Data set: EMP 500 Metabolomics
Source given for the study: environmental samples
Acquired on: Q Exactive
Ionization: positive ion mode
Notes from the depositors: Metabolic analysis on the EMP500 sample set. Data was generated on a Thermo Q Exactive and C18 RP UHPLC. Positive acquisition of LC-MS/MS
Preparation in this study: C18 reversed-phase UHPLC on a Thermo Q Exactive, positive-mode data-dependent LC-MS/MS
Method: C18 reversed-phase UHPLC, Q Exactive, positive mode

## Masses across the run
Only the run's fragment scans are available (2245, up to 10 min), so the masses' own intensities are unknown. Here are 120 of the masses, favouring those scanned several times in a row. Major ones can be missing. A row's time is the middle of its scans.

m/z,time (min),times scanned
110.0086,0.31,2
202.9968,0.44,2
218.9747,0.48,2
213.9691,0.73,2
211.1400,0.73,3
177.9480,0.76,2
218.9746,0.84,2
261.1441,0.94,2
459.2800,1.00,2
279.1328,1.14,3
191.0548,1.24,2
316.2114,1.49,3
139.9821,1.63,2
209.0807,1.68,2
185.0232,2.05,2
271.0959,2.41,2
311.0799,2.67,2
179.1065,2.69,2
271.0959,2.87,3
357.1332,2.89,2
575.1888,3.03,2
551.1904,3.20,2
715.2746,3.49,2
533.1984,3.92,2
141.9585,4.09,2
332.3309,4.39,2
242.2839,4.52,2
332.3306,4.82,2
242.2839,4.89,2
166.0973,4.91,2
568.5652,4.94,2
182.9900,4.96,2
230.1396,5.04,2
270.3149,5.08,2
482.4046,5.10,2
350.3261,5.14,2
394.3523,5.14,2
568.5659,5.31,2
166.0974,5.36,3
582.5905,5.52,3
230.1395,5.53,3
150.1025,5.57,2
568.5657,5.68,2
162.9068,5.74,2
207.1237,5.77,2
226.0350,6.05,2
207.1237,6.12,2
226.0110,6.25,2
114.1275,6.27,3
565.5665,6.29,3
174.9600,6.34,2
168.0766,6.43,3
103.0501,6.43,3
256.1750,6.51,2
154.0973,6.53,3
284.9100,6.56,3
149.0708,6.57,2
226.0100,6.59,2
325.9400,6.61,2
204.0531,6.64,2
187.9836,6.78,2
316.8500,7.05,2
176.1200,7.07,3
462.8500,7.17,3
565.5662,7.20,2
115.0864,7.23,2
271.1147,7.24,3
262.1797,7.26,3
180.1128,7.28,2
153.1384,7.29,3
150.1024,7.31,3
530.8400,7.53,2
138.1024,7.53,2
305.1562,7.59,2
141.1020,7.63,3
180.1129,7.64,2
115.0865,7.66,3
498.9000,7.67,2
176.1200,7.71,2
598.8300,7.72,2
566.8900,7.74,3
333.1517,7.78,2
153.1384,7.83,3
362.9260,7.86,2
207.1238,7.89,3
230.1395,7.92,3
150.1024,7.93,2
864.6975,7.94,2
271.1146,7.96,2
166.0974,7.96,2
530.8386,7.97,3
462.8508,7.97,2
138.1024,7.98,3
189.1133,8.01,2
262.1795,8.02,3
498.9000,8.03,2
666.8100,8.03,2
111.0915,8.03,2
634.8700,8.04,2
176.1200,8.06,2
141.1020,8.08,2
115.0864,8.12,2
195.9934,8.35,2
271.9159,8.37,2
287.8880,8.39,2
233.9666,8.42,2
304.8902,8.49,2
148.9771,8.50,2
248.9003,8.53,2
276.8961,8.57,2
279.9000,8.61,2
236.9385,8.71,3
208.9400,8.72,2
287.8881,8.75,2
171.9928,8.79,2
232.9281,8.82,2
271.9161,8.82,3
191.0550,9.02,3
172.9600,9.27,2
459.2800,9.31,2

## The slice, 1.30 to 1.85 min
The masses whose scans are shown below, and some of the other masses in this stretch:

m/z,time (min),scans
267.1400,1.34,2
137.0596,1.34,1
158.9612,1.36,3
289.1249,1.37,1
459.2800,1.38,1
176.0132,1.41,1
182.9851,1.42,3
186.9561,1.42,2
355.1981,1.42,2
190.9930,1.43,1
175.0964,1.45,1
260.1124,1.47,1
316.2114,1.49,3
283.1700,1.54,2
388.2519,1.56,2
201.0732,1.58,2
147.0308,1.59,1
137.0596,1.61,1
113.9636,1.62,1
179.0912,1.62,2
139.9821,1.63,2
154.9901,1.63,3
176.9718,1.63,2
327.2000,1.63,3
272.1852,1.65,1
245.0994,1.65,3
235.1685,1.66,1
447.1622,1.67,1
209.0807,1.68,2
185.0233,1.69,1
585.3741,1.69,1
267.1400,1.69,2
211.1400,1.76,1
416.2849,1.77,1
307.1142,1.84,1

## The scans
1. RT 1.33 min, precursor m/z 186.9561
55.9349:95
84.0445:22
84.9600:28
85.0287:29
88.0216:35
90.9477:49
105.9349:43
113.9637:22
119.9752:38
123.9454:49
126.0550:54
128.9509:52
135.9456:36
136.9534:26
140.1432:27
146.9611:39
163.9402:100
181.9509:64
Likely inorganic or metal-containing ion. Estimated probability 0.80.

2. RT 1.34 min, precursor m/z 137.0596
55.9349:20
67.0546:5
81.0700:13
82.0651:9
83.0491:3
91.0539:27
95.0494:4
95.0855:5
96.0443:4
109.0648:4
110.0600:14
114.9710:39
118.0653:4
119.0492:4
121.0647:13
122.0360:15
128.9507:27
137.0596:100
The ion is C8H9O2+.

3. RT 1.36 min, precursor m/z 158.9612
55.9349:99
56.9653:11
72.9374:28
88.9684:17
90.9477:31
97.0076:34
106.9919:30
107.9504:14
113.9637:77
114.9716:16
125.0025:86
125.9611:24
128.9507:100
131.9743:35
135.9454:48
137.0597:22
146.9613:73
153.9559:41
Likely inorganic or metal-containing ion. Estimated probability 0.80.

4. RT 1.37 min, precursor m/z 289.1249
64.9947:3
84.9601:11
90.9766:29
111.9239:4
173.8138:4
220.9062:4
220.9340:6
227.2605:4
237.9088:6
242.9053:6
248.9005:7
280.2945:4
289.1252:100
Likely inorganic or metal-containing ion. A better scan would help confirm this. Estimated probability 0.78.

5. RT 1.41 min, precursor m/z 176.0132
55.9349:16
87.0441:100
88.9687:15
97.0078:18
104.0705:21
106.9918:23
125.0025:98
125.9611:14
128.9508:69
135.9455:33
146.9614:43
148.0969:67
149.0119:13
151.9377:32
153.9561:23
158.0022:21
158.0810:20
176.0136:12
Likely inorganic or metal-containing ion. Estimated probability 0.80.

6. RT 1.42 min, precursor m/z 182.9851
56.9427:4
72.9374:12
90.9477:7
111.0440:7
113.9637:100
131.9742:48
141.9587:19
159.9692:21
Likely inorganic or metal-containing ion. Estimated probability 0.80.

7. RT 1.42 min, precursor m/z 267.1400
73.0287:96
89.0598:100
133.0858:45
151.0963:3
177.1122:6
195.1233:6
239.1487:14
Fragments with one fitting formula: 89.0598 C4H9O2+, 73.0287 C3H5O2+.

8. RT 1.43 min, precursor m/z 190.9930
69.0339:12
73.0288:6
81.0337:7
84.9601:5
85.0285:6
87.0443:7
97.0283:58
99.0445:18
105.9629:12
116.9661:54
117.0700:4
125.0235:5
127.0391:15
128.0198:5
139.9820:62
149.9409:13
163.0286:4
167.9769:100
Likely inorganic or metal-containing ion. A better scan would help confirm this. Estimated probability 0.78.

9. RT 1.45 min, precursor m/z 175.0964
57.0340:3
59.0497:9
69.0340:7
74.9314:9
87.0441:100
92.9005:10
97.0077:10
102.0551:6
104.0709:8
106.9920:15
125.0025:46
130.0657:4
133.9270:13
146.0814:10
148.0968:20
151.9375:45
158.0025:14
Likely formula C8H14O4 ([M+H]+, ion C8H15O4+). Some main peaks are unassigned, so the spectrum may be mixed.

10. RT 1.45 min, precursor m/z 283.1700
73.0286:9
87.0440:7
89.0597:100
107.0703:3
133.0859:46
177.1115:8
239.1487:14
Fragments with one fitting formula: 89.0597 C4H9O2+, 87.0440 C4H7O2+, 73.0286 C3H5O2+.

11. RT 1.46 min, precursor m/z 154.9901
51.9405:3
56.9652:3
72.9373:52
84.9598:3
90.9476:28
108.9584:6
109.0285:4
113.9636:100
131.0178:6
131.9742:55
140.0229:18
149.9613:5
Likely inorganic or metal-containing ion. Estimated probability 0.80.

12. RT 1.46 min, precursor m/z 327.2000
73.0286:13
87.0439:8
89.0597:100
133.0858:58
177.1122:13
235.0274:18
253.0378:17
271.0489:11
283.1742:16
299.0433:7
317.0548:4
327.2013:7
[M+H]+ of C14H30O8, probably heptaethylene glycol, OCCOCCOCCOCCOCCOCCOCCO. Estimated probability 0.72. Class: Organooxygen compounds.
Fragment ions:
  73.0286 C3H5O2+
  87.0439 C4H7O2+
  89.0597 C4H9O2+
  133.0858 C6H13O3+
  177.1122 C8H17O4+
  283.1742 C12H27O7+ loss of C2H4O
  327.2013 C14H31O8+ precursor
Structure candidates for C14H30O8 [M+H]+, most likely first:
  heptaethylene glycol, OCCOCCOCCOCCOCCOCCOCCO, p=0.72
  none of these, p=0.28

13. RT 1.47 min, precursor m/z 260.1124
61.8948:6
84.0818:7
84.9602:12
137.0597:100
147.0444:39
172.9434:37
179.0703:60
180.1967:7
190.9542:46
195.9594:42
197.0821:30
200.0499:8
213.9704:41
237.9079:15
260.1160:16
Best ion formula, uncertain: C11H18NO6+.

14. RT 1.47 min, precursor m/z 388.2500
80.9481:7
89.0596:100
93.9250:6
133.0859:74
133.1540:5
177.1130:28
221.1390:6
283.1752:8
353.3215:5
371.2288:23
Formula candidates: C20H38NO4S+, score 0.26. Fragments with one fitting formula: 89.0596 C4H9O2+.

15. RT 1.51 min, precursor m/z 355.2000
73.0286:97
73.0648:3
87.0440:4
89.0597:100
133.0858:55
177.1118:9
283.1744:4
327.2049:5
Formula candidates: C17H33NaO4P+, score 0.20. Fragments with one fitting formula: 89.0597 C4H9O2+, 73.0286 C3H5O2+.

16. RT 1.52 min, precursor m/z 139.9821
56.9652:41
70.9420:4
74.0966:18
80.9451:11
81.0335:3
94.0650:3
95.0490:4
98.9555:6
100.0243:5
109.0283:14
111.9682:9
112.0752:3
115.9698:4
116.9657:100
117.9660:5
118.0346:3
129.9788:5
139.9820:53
Likely inorganic or metal-containing ion. Estimated probability 0.80.

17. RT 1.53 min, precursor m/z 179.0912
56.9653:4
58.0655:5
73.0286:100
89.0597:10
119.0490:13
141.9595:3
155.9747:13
Best ion formula, uncertain: C7H15O5+. Estimated probability 0.63.
Fragment ions:
  73.0286 C3H5O2+
  89.0597 C4H9O2+ loss of C3H6O3
Structure candidates for C7H14O5 [M+H]+, most likely first:
  2-[2-(2-hydroxyethoxy)ethoxy]ethyl formate, O=COCCOCCOCCO, p=0.40
  none of these, p=0.60

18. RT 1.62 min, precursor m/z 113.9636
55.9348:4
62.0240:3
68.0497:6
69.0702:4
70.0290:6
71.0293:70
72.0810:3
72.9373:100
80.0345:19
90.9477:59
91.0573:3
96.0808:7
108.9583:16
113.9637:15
Reads as iron adduct ion (FeC2H4NO+). Estimated probability 0.97.

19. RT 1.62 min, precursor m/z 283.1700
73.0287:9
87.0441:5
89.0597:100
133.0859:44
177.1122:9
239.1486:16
Fragments with one fitting formula: 89.0597 C4H9O2+, 73.0287 C3H5O2+.

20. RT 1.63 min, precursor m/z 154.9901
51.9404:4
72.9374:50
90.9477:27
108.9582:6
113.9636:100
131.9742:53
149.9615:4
Likely inorganic or metal-containing ion. Estimated probability 0.80.

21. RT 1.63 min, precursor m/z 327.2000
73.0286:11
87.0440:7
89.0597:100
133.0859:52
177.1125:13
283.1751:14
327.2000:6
[M+H]+ of C14H30O8, probably heptaethylene glycol, OCCOCCOCCOCCOCCOCCOCCO. Estimated probability 0.74. Class: Organooxygen compounds.
Fragment ions:
  73.0286 C3H5O2+
  87.0440 C4H7O2+
  89.0597 C4H9O2+
  133.0859 C6H13O3+
  177.1125 C8H17O4+
  283.1751 C12H27O7+ loss of C2H4O
  327.2000 C14H31O8+ precursor
Structure candidates for C14H30O8 [M+H]+, most likely first:
  heptaethylene glycol, OCCOCCOCCOCCOCCOCCOCCO, p=0.74
  none of these, p=0.26

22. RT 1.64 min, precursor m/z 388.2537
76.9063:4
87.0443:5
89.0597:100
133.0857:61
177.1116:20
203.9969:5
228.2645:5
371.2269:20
[M+NH4]+ of C16H34O9, probably Octaethylene glycol, OCCOCCOCCOCCOCCOCCOCCOCCO. Estimated probability 0.90. Class: Organooxygen compounds.
Fragment ions:
  87.0443 C4H7O2+
  89.0597 C4H9O2+
  133.0857 C6H13O3+
  177.1116 C8H17O4+
  371.2269 C16H35O9+ loss of NH3
Structure candidates for C16H34O9 [M+NH4]+, most likely first:
  Octaethylene glycol, OCCOCCOCCOCCOCCOCCOCCOCCO, p=0.90
  none of these, p=0.10

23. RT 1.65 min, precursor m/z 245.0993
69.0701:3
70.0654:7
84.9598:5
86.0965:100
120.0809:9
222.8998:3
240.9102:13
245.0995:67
Fragments with one fitting formula: 120.0809 C8H10N+, 86.0965 C5H12N+, 70.0654 C4H8N+.

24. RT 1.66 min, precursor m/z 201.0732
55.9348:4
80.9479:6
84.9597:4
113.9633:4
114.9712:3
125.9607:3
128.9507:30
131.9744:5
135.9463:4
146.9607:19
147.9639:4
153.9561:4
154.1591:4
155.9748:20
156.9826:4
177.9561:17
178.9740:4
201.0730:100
Likely inorganic or metal-containing ion. Estimated probability 0.80.

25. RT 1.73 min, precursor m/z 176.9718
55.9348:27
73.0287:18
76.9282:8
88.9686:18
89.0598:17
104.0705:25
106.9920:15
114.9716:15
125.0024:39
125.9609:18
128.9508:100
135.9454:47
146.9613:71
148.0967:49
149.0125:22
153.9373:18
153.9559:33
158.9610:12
Best ion formula, uncertain: C3H7Cl2O4+. Some main peaks are unassigned, so the spectrum may be mixed.

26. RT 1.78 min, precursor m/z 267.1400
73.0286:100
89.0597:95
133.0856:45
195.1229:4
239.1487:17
Fragments with one fitting formula: 89.0597 C4H9O2+, 73.0286 C3H5O2+.

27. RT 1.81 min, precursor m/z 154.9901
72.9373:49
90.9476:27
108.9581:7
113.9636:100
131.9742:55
Likely inorganic or metal-containing ion. Estimated probability 0.80.

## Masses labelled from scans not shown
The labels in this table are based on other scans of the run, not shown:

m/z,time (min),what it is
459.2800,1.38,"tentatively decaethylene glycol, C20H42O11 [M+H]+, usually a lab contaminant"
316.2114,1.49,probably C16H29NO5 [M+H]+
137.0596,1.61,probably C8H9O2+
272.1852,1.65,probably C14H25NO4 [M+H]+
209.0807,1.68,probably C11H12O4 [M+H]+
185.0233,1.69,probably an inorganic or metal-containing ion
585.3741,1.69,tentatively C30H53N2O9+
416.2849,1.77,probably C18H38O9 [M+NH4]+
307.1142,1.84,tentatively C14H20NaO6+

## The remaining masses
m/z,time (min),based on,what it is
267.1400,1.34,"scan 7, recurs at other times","unknown (perhaps background, or a peak's tail)"
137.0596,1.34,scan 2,probably C8H9O2+
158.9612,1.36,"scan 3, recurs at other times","probably an inorganic or metal-containing ion (perhaps background, or a peak's tail)"
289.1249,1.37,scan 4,probably an inorganic or metal-containing ion
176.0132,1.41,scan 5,probably an inorganic or metal-containing ion
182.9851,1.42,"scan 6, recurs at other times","probably an inorganic or metal-containing ion (perhaps background, or a peak's tail)"
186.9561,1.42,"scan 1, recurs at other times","probably an inorganic or metal-containing ion (perhaps background, or a peak's tail)"
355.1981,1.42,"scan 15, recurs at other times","unknown (perhaps background, or a peak's tail)"
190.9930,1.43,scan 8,probably an inorganic or metal-containing ion
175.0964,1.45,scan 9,probably C8H14O4 [M+H]+ (the spectrum may be mixed)
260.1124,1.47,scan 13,tentatively C11H18NO6+
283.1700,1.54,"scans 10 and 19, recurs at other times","unknown (perhaps background, or a peak's tail)"
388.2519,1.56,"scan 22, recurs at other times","likely Octaethylene glycol, C16H34O9 [M+NH4]+, usually a lab contaminant (perhaps background, or a peak's tail)"
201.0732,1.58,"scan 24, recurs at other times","probably an inorganic or metal-containing ion (perhaps background, or a peak's tail)"
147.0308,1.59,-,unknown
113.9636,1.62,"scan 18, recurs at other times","probably an iron adduct ion (perhaps background, or a peak's tail)"
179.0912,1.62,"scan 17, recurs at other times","tentatively C7H15O5+ (perhaps background, or a peak's tail)"
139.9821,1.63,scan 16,probably an inorganic or metal-containing ion
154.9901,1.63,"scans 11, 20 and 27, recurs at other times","probably an inorganic or metal-containing ion (perhaps background, or a peak's tail)"
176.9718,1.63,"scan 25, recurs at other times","tentatively C3H7Cl2O4+ (the spectrum may be mixed) (perhaps background, or a peak's tail)"
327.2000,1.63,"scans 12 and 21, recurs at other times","likely heptaethylene glycol, C14H30O8 [M+H]+, usually a lab contaminant (perhaps background, or a peak's tail)"
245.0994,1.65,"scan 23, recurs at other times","unknown (perhaps background, or a peak's tail)"
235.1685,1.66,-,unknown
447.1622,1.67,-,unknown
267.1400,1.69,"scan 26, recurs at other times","unknown (perhaps background, or a peak's tail)"
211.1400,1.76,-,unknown